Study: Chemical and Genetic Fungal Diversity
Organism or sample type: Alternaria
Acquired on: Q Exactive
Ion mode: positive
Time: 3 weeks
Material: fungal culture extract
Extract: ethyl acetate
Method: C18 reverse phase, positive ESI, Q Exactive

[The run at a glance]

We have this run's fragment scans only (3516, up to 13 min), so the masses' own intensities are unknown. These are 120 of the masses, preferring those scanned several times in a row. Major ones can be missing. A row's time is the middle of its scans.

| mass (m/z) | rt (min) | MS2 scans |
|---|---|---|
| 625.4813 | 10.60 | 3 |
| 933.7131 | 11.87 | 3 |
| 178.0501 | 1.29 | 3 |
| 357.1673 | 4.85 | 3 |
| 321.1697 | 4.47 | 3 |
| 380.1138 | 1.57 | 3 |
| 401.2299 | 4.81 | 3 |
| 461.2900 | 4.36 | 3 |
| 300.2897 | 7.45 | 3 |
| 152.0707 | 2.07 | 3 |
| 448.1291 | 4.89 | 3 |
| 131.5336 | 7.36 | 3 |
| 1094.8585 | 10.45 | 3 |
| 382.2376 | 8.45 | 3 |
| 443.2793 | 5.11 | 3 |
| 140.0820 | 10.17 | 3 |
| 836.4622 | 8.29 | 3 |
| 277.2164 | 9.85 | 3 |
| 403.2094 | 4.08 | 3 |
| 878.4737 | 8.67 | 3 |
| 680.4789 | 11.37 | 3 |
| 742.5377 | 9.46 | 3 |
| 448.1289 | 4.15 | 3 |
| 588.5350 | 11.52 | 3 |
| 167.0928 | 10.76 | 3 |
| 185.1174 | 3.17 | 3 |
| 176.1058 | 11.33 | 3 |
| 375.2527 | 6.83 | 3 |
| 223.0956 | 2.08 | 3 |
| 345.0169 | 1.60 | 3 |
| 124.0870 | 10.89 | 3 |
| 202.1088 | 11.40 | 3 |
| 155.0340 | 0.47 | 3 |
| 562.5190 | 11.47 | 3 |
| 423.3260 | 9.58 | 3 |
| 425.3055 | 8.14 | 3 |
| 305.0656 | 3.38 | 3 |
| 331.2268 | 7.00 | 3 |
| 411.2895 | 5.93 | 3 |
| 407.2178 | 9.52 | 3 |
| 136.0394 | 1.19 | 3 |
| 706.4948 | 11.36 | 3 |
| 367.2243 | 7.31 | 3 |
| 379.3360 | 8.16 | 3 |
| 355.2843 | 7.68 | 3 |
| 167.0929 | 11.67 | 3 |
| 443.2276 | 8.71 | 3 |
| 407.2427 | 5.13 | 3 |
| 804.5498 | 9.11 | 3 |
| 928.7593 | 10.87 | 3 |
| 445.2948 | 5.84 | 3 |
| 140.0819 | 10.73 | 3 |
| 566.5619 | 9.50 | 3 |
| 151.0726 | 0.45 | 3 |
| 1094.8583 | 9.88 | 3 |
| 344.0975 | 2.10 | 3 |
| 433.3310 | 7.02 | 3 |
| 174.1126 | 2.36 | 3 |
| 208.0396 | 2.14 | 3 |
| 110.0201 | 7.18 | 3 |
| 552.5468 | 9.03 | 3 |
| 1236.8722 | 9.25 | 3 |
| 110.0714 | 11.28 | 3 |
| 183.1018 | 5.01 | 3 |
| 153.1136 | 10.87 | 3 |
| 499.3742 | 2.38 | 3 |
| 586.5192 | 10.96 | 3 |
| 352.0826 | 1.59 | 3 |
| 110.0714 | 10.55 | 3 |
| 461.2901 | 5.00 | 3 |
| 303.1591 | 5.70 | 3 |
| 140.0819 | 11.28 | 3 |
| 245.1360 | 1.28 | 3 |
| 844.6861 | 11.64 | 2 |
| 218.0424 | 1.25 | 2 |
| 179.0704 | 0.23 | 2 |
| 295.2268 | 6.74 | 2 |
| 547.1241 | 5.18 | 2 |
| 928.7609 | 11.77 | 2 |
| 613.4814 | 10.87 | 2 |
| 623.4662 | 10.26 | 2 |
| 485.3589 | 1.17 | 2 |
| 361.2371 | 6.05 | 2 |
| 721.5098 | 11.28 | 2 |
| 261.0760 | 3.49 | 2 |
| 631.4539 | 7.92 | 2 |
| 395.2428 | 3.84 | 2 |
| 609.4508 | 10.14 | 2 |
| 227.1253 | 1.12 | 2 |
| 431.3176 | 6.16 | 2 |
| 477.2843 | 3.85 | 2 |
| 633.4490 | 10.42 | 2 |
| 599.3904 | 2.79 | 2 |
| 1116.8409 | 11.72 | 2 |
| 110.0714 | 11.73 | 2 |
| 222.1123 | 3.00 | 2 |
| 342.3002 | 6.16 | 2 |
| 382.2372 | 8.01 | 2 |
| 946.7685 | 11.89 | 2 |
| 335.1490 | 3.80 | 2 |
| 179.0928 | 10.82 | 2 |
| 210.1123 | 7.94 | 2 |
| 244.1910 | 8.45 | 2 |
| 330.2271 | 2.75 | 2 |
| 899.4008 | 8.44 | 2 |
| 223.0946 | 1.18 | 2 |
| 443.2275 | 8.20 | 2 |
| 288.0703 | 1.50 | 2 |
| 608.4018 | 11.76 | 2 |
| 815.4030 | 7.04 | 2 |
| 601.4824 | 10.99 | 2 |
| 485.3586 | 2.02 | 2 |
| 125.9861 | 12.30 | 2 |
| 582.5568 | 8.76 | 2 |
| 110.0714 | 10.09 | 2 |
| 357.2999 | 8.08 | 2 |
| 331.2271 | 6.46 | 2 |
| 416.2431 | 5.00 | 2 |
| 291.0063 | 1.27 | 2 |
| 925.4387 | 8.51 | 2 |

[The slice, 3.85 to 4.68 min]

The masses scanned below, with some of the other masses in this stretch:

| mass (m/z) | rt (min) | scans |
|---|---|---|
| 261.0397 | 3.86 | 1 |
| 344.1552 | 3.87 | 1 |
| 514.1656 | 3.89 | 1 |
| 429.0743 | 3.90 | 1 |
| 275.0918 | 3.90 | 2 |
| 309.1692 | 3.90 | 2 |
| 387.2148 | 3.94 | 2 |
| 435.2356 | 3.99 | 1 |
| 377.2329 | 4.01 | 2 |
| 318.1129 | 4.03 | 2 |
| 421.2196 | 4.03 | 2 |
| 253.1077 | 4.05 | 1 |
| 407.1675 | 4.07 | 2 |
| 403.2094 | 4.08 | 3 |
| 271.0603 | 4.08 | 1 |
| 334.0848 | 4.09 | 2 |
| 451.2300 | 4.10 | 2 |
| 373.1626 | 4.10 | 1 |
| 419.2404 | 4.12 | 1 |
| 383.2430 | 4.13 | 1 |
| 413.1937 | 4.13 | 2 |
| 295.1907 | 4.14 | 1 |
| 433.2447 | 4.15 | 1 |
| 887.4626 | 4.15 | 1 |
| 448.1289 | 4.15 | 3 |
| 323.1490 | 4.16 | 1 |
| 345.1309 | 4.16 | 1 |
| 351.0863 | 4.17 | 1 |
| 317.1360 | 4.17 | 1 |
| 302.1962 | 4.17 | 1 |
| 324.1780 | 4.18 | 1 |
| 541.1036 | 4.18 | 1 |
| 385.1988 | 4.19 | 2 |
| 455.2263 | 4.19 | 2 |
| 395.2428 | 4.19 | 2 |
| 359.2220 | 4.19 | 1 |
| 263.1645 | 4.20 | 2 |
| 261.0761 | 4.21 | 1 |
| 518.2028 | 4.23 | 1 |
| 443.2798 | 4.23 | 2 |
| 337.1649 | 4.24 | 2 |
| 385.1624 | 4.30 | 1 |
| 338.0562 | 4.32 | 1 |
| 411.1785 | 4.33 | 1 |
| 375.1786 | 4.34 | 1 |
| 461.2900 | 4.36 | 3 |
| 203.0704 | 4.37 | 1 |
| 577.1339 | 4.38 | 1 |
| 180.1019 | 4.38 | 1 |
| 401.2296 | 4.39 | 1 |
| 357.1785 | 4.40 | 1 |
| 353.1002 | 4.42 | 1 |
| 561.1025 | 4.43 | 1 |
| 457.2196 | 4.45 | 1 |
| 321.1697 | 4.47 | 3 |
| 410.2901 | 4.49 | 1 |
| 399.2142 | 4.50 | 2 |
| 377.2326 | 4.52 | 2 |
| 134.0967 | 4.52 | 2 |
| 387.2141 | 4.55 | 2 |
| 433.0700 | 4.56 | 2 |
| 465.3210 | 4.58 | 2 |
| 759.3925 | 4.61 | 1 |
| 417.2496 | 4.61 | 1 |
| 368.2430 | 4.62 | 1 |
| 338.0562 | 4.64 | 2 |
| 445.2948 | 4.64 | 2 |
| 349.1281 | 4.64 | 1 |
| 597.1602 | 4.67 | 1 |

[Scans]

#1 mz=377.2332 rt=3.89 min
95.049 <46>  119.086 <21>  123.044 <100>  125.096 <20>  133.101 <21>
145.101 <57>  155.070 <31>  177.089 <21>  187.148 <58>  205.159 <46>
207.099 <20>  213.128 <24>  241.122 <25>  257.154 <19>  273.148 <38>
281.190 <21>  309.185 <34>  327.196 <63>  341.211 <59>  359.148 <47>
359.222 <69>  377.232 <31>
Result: Ion C22H33O5+, likely [M+H]+ of C22H32O5; structure open. (p = 0.75).
Annotated peaks: 95.049 = C6H7O+; 119.086 = C9H11+; 123.044 = C7H7O2+; 125.096 = C8H13O+; 133.101 = C10H13+; 145.101 = C11H13+; 155.070 = C8H11O3+; 187.148 = C14H19+; 205.159 = C14H21O+; 213.128 = C15H17O+; 257.154 = C17H21O2+; 273.148 = C17H21O3+; 281.190 = C20H25O+; 309.185 = C21H25O2+; 327.196 = C21H27O3+; 341.211 = C22H29O3+ loss of 2 H2O; 359.222 = C22H31O4+ loss of H2O; 377.232 = C22H33O5+ (precursor)

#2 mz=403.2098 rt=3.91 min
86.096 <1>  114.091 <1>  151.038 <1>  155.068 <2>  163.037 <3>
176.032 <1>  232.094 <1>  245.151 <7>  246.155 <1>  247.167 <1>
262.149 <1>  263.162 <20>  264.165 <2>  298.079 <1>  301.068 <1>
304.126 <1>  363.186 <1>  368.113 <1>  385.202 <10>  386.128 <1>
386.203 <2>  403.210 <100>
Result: Ion C21H32NaO6+, likely [M+Na]+ of C21H32O6; structure open. This scan alone may not settle the call. (p = 0.79).
Possible structures for C21H32O6 [M+Na]+ (probability): 11% Tricycloalterfurene C, CC(=CC1CC2(C)OC3=C(CC2O1)C(=O)CCC3O)CCC(O)C(C)(C)O; 11% Tricycloalterfurene D, CC(=CC1CC2(C)OC3=C(CC2O1)C(=O)C(O)CC3)CCC(O)C(C)(C)O; 5% CC1CC(=O)C2=C(O1)OC1(C)CCC3(O)C(C)(C)C(O)CC(O)C3(C)C1C2; 73% none of these
Annotated peaks: 155.068 = C6H12NaO3+; 163.037 = C7H8NaO3+; 245.151 = C14H22NaO2+; 247.167 = C14H24NaO2+; 263.162 = C14H24NaO3+; 403.210 = C21H32NaO6+ (precursor)

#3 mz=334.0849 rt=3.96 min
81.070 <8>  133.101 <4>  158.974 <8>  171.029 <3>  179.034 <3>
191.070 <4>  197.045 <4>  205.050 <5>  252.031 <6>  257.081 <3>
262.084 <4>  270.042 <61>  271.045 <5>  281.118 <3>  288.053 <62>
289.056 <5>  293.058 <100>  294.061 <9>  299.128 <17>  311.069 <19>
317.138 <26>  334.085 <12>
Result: Likely metal adduct ion. (p = 0.63)

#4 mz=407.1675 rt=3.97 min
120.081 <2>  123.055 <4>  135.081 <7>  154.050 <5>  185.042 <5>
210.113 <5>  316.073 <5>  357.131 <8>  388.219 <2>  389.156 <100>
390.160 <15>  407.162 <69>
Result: Neutral losses: H2O to 389.156. Fragments with one fitting formula: 154.050 C7H8NO3+, 135.081 C9H11O+.

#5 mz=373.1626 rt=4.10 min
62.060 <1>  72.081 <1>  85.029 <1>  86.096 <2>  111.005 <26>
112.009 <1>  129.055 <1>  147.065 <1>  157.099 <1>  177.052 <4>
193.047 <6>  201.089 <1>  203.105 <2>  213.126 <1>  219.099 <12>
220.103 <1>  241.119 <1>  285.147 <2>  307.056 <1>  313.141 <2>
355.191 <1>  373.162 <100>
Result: Ion C19H26NaO6+, likely [M+Na]+ of C19H26O6; structure open. (p = 0.90).
Annotated peaks: 111.005 = C3H4NaO3+; 129.055 = C6H9O3+; 147.065 = C6H11O4+; 177.052 = C8H10NaO3+; 193.047 = C8H10NaO4+; 201.089 = C11H14NaO2+; 203.105 = C11H16NaO2+; 219.099 = C11H16NaO3+; 285.147 = C16H22NaO3+ loss of C3H4O3; 313.141 = C17H22NaO4+ loss of C2H4O2; 373.162 = C19H26NaO6+ (precursor)

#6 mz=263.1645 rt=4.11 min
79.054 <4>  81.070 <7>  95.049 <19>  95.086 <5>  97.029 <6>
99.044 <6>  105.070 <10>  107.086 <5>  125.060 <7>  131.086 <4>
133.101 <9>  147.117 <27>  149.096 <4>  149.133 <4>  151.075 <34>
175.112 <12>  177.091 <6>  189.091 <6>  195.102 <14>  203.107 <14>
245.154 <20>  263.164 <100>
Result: The ion is C16H23O3+. May be an in-source fragment. (p = 1.00).
Annotated peaks: 79.054 = C6H7+; 81.070 = C6H9+; 95.049 = C6H7O+; 95.086 = C7H11+; 97.029 = C5H5O2+; 99.044 = C5H7O2+; 105.070 = C8H9+; 107.086 = C8H11+; 125.060 = C7H9O2+; 131.086 = C10H11+; 133.101 = C10H13+; 147.117 = C11H15+; 149.096 = C10H13O+; 149.133 = C11H17+; 151.075 = C9H11O2+; 175.112 = C12H15O+ loss of C4H8O2; 177.091 = C11H13O2+ loss of C5H10O; 189.091 = C12H13O2+ loss of C4H10O; 195.102 = C11H15O3+ loss of C5H8; 203.107 = C13H15O2+ loss of C3H8O; 245.154 = C16H21O2+ loss of H2O; 263.164 = C16H23O3+ (precursor)

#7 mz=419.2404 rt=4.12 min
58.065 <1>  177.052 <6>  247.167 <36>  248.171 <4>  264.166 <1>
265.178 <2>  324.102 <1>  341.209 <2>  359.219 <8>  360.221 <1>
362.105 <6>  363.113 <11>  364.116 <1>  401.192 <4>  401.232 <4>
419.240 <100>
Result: Ion C22H36NaO6+, likely [M+Na]+ of C22H36O6; structure open. (p = 0.94).
Annotated peaks: 177.052 = C8H10NaO3+; 247.167 = C14H24NaO2+; 265.178 = C14H26NaO3+; 341.209 = C20H30NaO3+ loss of C2H6O3; 359.219 = C20H32NaO4+ loss of C2H4O2; 419.240 = C22H36NaO6+ (precursor)

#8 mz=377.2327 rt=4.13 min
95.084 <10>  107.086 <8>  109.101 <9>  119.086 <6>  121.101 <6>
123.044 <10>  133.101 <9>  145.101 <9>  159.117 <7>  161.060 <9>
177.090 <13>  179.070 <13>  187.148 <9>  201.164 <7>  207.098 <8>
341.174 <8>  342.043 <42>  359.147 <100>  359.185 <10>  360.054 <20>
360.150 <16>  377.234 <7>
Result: The ion is C22H33O5+. This scan alone may not settle the call. Much of the strong signal is not assigned to this ion.

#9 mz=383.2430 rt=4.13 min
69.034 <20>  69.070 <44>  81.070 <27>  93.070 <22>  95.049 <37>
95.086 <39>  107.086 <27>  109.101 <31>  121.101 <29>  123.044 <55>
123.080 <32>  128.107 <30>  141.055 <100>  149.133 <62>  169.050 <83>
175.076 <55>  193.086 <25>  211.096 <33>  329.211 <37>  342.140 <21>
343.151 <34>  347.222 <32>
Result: Neutral losses: 2 H2O to 347.222, 3 H2O to 329.211. Fragments with one fitting formula: 169.050 C8H9O4+, 149.133 C11H17+, 141.055 C7H9O3+, 128.107 C7H14NO+, 123.080 C8H11O+, 123.044 C7H7O2+, 121.101 C9H13+, 109.101 C8H13+, 107.086 C8H11+, 95.086 C7H11+, 95.049 C6H7O+, 93.070 C7H9+, 81.070 C6H9+, 69.070 C5H9+, 69.034 C4H5O+.

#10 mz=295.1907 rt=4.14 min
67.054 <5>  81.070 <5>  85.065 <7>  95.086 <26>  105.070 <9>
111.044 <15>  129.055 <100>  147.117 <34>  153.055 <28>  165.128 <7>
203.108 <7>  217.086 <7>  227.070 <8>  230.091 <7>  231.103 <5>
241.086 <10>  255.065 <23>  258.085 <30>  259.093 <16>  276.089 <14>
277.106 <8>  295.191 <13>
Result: Ion C17H27O4+, likely [M+H]+ of C17H26O4; structure open. This scan alone may not settle the call. (p = 0.88).
Annotated peaks: 67.054 = C5H7+; 81.070 = C6H9+; 85.065 = C5H9O+; 95.086 = C7H11+; 105.070 = C8H9+; 111.044 = C6H7O2+; 129.055 = C6H9O3+; 147.117 = C11H15+; 153.055 = C8H9O3+; 165.128 = C11H17O+; 295.191 = C17H27O4+ (precursor)

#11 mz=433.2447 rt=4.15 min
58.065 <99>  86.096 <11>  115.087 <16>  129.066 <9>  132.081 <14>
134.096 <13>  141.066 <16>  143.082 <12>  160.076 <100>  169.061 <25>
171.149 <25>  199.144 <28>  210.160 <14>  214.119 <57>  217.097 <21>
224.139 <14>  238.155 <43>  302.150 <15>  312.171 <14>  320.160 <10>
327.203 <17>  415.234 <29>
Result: Tentatively CC(C)CC1NC(=O)C(C)N(C)C(=O)CNC(=O)C(C(O)c2ccccc2)N(C)C1=O or a related isomer (C22H32N4O5, [M+H]+). (p = 0.66).
Annotated peaks: 58.065 = C3H8N+; 86.096 = C5H12N+; 115.087 = C5H11N2O+; 129.066 = C5H9N2O2+; 132.081 = C9H10N+; 134.096 = C9H12N+; 141.066 = C6H9N2O2+; 143.082 = C6H11N2O2+; 160.076 = C10H10NO+; 169.061 = C7H9N2O3+; 171.149 = C9H19N2O+; 199.144 = C10H19N2O2+; 210.160 = C11H20N3O+; 214.119 = C9H16N3O3+; 217.097 = C12H13N2O2+; 224.139 = C11H18N3O2+; 238.155 = C12H20N3O2+; 302.150 = C16H20N3O3+; 312.171 = C18H22N3O2+; 320.160 = C16H22N3O4+; 327.203 = C15H27N4O4+; 415.234 = C22H31N4O4+ loss of H2O

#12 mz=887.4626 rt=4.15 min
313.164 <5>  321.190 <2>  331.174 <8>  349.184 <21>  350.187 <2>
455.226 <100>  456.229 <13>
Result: Elutes with scan 11, and together they fit one molecule, C22H32N4O5, as [M+H]+ there and [2M+Na]+ here. Tentatively CC(C)CC1NC(=O)C(C)N(C)C(=O)CNC(=O)C(C(O)c2ccccc2)N(C)C1=O or a related isomer (C22H32N4O5, [2M+Na]+). Another ion of the same compound would help confirm this. (p = 0.58).
Annotated peaks: 313.164 = C15H22N4NaO2+

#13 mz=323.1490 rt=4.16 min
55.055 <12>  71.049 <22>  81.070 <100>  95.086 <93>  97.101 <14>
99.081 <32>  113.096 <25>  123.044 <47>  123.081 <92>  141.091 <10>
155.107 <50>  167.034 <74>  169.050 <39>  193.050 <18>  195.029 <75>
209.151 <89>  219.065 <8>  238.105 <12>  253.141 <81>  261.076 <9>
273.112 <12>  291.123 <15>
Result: Likely COC1CCCC(C)OC(=O)Cc2cc(O)cc(O)c2C(=O)C1 or a close isomer (C17H22O6, [M+H]+). (p = 0.77).
Possible structures for C17H22O6 [M+H]+ (probability): 37% COC1CCCC(C)OC(=O)Cc2cc(O)cc(O)c2C(=O)C1; 5% COC1CCC(=O)c2c(O)cc(O)cc2CC(=O)OC(C)CC1; 3% 7-methoxyresorcylide, COC1CCCC(C)OC(=O)c2c(O)cc(O)cc2CC(=O)C1; 55% none of these
Annotated peaks: 55.055 = C4H7+; 71.049 = C4H7O+; 81.070 = C6H9+; 95.086 = C7H11+; 97.101 = C7H13+; 99.081 = C6H11O+; 113.096 = C7H13O+; 123.044 = C7H7O2+; 123.081 = C8H11O+; 141.091 = C8H13O2+; 155.107 = C9H15O2+; 167.034 = C8H7O4+; 169.050 = C8H9O4+; 193.050 = C10H9O4+; 195.029 = C9H7O5+; 219.065 = C12H11O4+; 261.076 = C14H13O5+; 273.112 = C16H17O4+; 291.123 = C16H19O5+ loss of CH4O

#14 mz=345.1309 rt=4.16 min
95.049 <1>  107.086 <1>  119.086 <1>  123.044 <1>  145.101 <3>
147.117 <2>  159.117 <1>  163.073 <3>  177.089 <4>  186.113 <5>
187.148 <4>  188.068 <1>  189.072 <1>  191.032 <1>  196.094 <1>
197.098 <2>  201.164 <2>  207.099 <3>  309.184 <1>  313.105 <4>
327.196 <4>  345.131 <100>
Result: Elutes with scan 13, and together they fit one molecule, C17H22O6, as [M+H]+ there and [M+Na]+ here. The ion is then C17H22NaO6+.
Annotated peaks: 95.049 = C6H7O+; 107.086 = C8H11+; 119.086 = C9H11+; 123.044 = C7H7O2+; 145.101 = C11H13+; 147.117 = C11H15+; 159.117 = C12H15+; 163.073 = C8H12NaO2+; 177.089 = C9H14NaO2+; 187.148 = C14H19+; 191.032 = C8H8NaO4+; 207.099 = C10H16NaO3+; 313.105 = C16H18NaO5+ loss of CH4O; 345.131 = C17H22NaO6+ (precursor)

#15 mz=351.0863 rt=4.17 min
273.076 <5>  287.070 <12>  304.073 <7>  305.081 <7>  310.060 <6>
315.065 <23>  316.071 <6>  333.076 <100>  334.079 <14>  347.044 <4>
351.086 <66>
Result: Ion C20H15O6+, likely [M+H]+ of C20H14O6; structure open. (p = 0.87).
Possible structures for C20H14O6 [M+H]+ (probability): 23% 4,7,8,9,10-pentahydroxy-8,9-dihydro-7H-perylen-3-one, O=C1C=Cc2c3ccc(O)c4c3c(c3ccc(O)c1c23)C(O)C(O)C4O; 20% Stemphyltoxin II, O=C1CCC2(O)c3c(ccc(O)c31)-c1ccc(O)c3c1C2C1OC1C3=O; 16% Alteichin, O=C1CC(O)C2c3c(ccc(O)c31)-c1ccc(O)c3c1C2(O)C=CC3=O; 41% none of these
Annotated peaks: 287.070 = C19H11O3+ loss of CH2O2 + H2O; 305.081 = C19H13O4+ loss of CH2O2; 315.065 = C20H11O4+ loss of 2 H2O; 333.076 = C20H13O5+ loss of H2O; 351.086 = C20H15O6+ (precursor)

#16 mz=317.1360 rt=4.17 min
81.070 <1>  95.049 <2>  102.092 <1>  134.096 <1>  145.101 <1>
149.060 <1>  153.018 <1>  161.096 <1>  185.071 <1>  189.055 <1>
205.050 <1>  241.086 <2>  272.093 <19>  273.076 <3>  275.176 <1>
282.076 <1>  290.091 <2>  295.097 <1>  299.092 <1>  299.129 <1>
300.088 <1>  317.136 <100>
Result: The ion is C16H22NaO5+. Another ion of the same compound would help confirm this.

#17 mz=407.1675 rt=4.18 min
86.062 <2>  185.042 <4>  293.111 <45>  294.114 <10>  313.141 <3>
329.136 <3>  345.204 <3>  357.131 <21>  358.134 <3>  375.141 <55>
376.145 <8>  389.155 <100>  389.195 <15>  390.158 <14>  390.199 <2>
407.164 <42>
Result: Tentative composition C19H28NaO8+. This scan alone may not settle the call.

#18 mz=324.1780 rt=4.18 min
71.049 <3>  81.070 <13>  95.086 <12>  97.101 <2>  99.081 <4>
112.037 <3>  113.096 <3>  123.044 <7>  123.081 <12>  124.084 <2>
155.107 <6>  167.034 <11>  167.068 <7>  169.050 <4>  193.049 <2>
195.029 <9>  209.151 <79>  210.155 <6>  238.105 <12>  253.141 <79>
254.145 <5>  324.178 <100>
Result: Ion C15H27NNaO5+, likely [M+Na]+ of C15H27NO5; structure open. This scan alone may not settle the call. (p = 0.78).
Annotated peaks: 71.049 = C4H7O+; 81.070 = C6H9+; 95.086 = C7H11+; 99.081 = C6H11O+; 112.037 = C3H7NNaO2+; 123.044 = C7H7O2+; 123.081 = C8H11O+; 155.107 = C9H15O2+; 167.034 = C8H7O4+; 167.068 = C7H12NaO3+; 169.050 = C8H9O4+; 209.151 = C11H22NaO2+; 238.105 = C10H17NNaO4+ loss of C5H10O; 253.141 = C12H22NaO4+ loss of C3H5NO; 324.178 = C15H27NNaO5+ (precursor)

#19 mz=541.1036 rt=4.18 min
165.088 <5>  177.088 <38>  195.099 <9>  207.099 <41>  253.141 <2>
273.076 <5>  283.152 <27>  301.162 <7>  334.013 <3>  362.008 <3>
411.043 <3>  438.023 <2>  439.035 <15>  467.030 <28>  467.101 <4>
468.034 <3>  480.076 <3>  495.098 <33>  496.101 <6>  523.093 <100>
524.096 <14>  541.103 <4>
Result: Neutral losses: H2O to 523.093, CH2O2 to 495.098.

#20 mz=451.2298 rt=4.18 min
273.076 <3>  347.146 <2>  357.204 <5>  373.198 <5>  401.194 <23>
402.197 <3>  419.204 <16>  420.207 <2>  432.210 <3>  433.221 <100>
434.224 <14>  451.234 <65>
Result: Ranked ion formulas (unconfirmed): C22H36NaO8+, score 0.64. If right, neutral C22H36O8, [M+Na]+. Under C22H36NaO8+: assigned product ions: 433.221 C22H34NaO7+, 419.204 C21H32NaO7+, 373.198 C20H30NaO5+, 357.204 C20H30NaO4+. Neutral losses: CH4O to 419.204.

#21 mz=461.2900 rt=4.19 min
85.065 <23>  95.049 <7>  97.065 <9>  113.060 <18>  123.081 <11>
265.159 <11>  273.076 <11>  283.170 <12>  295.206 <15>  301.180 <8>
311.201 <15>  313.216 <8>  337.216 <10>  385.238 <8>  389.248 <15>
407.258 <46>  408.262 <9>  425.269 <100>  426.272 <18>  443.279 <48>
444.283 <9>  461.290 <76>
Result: Ion C27H41O6+, likely [M+H]+ of C27H40O6; structure open. (p = 0.76).
Annotated peaks: 85.065 = C5H9O+; 95.049 = C6H7O+; 97.065 = C6H9O+; 113.060 = C6H9O2+; 123.081 = C8H11O+; 283.170 = C19H23O2+; 295.206 = C21H27O+; 301.180 = C19H25O3+; 311.201 = C21H27O2+; 313.216 = C21H29O2+; 385.238 = C24H33O4+ loss of C3H8O2; 389.248 = C27H33O2+; 407.258 = C27H35O3+ loss of 3 H2O; 425.269 = C27H37O4+ loss of 2 H2O; 443.279 = C27H39O5+ loss of H2O; 461.290 = C27H41O6+ (precursor)

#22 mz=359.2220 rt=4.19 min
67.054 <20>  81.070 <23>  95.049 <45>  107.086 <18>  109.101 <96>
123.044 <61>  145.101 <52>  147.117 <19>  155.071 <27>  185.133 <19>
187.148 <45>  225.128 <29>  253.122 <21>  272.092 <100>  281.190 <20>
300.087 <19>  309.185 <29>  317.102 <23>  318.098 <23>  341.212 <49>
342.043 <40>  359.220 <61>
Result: The ion is C22H31O4+. (p = 1.00). Likely class: Prenol lipids.
Annotated peaks: 67.054 = C5H7+; 81.070 = C6H9+; 95.049 = C6H7O+; 107.086 = C8H11+; 109.101 = C8H13+; 123.044 = C7H7O2+; 145.101 = C11H13+; 147.117 = C11H15+; 155.071 = C8H11O3+; 185.133 = C14H17+; 187.148 = C14H19+; 225.128 = C16H17O+; 281.190 = C20H25O+ loss of C2H6O3; 309.185 = C21H25O2+; 341.212 = C22H29O3+ loss of H2O; 359.220 = C22H31O4+ (precursor)

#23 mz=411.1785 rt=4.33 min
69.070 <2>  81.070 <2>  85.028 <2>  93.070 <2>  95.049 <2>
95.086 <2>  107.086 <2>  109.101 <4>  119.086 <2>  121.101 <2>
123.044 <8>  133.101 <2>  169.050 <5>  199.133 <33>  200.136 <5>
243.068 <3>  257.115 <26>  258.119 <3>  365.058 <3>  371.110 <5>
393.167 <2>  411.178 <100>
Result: Ion C22H28NaO6+, likely [M+Na]+ of C22H28O6; structure open. (p = 0.94).
Annotated peaks: 69.070 = C5H9+; 81.070 = C6H9+; 85.028 = C4H5O2+; 93.070 = C7H9+; 95.049 = C6H7O+; 95.086 = C7H11+; 107.086 = C8H11+; 109.101 = C8H13+; 119.086 = C9H11+; 121.101 = C9H13+; 123.044 = C7H7O2+; 133.101 = C10H13+; 169.050 = C8H9O4+; 199.133 = C11H19O3+; 257.115 = C14H18NaO3+; 393.167 = C22H26NaO5+ loss of H2O; 411.178 = C22H28NaO6+ (precursor)

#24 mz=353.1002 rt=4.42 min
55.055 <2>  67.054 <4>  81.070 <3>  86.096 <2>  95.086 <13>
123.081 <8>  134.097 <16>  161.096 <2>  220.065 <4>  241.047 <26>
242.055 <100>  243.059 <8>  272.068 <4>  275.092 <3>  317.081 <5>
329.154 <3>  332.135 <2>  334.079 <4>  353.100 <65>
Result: Ion C18H18NaO6+, likely [M+Na]+ of C18H18O6; structure open. (p = 0.90).
Annotated peaks: 67.054 = C5H7+; 95.086 = C7H11+; 123.081 = C8H11O+; 241.047 = C12H10NaO4+; 242.055 = C12H11NaO4+•; 353.100 = C18H18NaO6+ (precursor)

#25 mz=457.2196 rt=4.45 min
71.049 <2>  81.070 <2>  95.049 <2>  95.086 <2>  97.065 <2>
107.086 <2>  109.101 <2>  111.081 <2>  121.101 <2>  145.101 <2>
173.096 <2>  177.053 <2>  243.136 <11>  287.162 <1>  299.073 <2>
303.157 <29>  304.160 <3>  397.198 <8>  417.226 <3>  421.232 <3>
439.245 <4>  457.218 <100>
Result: Ion C24H34NaO7+, likely [M+Na]+ of C24H34O7; structure open. (p = 0.98).
Annotated peaks: 71.049 = C4H7O+; 81.070 = C6H9+; 95.049 = C6H7O+; 95.086 = C7H11+; 97.065 = C6H9O+; 107.086 = C8H11+; 109.101 = C8H13+; 111.081 = C7H11O+; 121.101 = C9H13+; 145.101 = C11H13+; 173.096 = C12H13O+; 177.053 = C8H10NaO3+; 243.136 = C14H20NaO2+; 287.162 = C16H24NaO3+; 303.157 = C16H24NaO4+; 397.198 = C22H30NaO5+ loss of C2H4O2; 457.218 = C24H34NaO7+ (precursor)

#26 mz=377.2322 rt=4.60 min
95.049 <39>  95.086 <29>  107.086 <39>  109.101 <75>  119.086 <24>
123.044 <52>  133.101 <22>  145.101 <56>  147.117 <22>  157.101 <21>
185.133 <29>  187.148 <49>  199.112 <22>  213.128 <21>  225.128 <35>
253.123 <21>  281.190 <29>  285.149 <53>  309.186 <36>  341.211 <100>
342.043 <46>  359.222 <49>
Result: The ion is C22H33O5+. (p = 1.00).
Annotated peaks: 95.049 = C6H7O+; 95.086 = C7H11+; 107.086 = C8H11+; 109.101 = C8H13+; 119.086 = C9H11+; 123.044 = C7H7O2+; 133.101 = C10H13+; 145.101 = C11H13+; 147.117 = C11H15+; 157.101 = C12H13+; 185.133 = C14H17+; 187.148 = C14H19+; 199.112 = C14H15O+; 213.128 = C15H17O+; 281.190 = C20H25O+; 309.186 = C21H25O2+; 341.211 = C22H29O3+ loss of 2 H2O; 359.222 = C22H31O4+ loss of H2O

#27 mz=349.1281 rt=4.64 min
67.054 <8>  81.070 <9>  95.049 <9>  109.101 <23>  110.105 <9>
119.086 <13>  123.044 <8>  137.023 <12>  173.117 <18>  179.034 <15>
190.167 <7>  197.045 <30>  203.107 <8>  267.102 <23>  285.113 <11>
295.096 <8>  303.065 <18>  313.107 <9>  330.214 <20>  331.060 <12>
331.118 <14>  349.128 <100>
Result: Tentative composition C18H21O7+. Another ion of the same compound would help confirm this. (p = 0.74).
Annotated peaks: 67.054 = C5H7+; 81.070 = C6H9+; 95.049 = C6H7O+; 109.101 = C8H13+; 119.086 = C9H11+; 123.044 = C7H7O2+; 137.023 = C7H5O3+; 179.034 = C9H7O4+; 197.045 = C9H9O5+; 203.107 = C13H15O2+; 267.102 = C17H15O3+; 285.113 = C17H17O4+ loss of CH2O2 + H2O; 295.096 = C18H15O4+ loss of 3 H2O; 313.107 = C18H17O5+ loss of 2 H2O; 331.118 = C18H19O6+ loss of H2O; 349.128 = C18H21O7+ (precursor)

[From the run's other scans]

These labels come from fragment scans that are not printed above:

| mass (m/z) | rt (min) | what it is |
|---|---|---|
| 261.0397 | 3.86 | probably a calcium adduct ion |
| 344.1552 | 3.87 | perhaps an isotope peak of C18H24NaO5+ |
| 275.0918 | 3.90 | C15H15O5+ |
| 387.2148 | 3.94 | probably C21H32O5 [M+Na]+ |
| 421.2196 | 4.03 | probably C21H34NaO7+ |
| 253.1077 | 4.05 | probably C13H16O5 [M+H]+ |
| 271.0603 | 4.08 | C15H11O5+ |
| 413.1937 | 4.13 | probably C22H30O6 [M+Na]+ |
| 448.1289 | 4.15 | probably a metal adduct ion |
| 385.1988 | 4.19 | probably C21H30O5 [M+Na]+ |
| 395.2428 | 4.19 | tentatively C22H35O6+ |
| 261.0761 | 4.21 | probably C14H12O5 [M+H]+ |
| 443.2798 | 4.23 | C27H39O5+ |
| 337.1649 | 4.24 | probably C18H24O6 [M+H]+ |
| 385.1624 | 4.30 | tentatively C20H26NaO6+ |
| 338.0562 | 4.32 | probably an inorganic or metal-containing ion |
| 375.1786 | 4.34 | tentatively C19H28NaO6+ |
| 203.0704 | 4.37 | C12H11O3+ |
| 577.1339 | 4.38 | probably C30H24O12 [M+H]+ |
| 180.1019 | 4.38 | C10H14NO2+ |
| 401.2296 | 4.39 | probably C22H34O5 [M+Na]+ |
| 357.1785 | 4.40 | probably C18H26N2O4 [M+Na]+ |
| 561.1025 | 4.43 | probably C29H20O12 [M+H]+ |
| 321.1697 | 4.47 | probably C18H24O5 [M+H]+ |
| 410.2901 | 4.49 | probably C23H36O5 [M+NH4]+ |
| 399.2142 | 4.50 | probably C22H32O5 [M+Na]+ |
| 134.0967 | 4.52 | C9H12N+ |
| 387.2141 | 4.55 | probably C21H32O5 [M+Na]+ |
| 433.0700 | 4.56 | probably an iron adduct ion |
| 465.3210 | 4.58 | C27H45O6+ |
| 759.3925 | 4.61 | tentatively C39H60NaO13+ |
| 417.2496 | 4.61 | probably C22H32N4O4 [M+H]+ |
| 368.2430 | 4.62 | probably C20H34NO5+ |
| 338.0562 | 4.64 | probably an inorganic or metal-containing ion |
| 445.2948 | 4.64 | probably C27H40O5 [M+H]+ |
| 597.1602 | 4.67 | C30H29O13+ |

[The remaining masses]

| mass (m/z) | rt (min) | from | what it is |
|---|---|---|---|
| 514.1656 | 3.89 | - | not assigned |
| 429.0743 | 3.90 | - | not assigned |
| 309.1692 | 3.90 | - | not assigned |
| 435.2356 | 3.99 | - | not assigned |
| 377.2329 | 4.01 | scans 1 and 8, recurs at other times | probably C22H32O5 [M+H]+ (perhaps background, or a peak's tail) |
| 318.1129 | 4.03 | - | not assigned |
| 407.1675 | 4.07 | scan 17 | tentatively C19H28NaO8+ |
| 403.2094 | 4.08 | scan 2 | probably C21H32O6 [M+Na]+ |
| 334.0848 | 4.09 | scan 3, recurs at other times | probably a metal adduct ion (perhaps background, or a peak's tail) |
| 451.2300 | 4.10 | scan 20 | not assigned |
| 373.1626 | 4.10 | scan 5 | probably C19H26O6 [M+Na]+ |
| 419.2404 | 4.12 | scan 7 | probably C22H36O6 [M+Na]+ |
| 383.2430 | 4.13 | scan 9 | not assigned |
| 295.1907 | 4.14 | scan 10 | probably C17H26O4 [M+H]+ |
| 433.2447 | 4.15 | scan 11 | tentatively CC(C)CC1NC(=O)C(C)N(C)C(=O)CNC(=O)C(C(O)c2ccccc2)N(C)C1=O or an isomer, C22H32N4O5 [M+H]+ |
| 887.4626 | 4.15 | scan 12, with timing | probably [2M+Na]+ of the molecule that gives 433.2447 (C22H32N4O5) |
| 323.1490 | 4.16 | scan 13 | likely COC1CCCC(C)OC(=O)Cc2cc(O)cc(O)c2C(=O)C1 or an isomer, C17H22O6 [M+H]+ |
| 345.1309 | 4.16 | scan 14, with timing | probably [M+Na]+ of the molecule that gives 323.1490 (likely COC1CCCC(C)OC(=O)Cc2cc(O)cc(O)c2C(=O)C1 or an isomer) |
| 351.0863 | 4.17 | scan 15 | probably C20H14O6 [M+H]+ |
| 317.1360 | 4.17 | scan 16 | probably C16H22NaO5+ |
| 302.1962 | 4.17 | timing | probably [M+H]+ of the molecule that gives 324.1780 (C15H27NO5) |
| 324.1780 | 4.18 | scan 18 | probably C15H27NO5 [M+Na]+ |
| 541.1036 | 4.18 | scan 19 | not assigned |
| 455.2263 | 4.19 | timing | probably [M+Na]+ of the molecule that gives 433.2447 (C22H32N4O5) |
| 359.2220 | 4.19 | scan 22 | C22H31O4+ |
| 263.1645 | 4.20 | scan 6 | C16H23O3+ |
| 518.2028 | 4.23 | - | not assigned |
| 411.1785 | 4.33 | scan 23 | probably C22H28O6 [M+Na]+ |
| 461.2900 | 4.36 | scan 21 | probably C27H40O6 [M+H]+ |
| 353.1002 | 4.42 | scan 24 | probably C18H18O6 [M+Na]+ |
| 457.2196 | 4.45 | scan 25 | probably C24H34O7 [M+Na]+ |
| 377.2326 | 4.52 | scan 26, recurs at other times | C22H33O5+ (perhaps background, or a peak's tail) |
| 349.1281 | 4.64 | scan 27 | tentatively C18H21O7+ |

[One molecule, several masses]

- At 4.15 min, 3 masses probably come from one molecule, tentatively CC(C)CC1NC(=O)C(C)N(C)C(=O)CNC(=O)C(C(O)c2ccccc2)N(C)C1=O or an isomer (C22H32N4O5): 433.2447 [M+H]+, 455.2263 [M+Na]+ and 887.4626 [2M+Na]+.
- At 4.16 min, 2 masses probably come from one molecule, likely COC1CCCC(C)OC(=O)Cc2cc(O)cc(O)c2C(=O)C1 or an isomer (C17H22O6): 323.1490 [M+H]+ and 345.1309 [M+Na]+.
- At 4.18 min, 2 masses probably come from one molecule, C15H27NO5: 324.1780 [M+Na]+ and 302.1962 [M+H]+.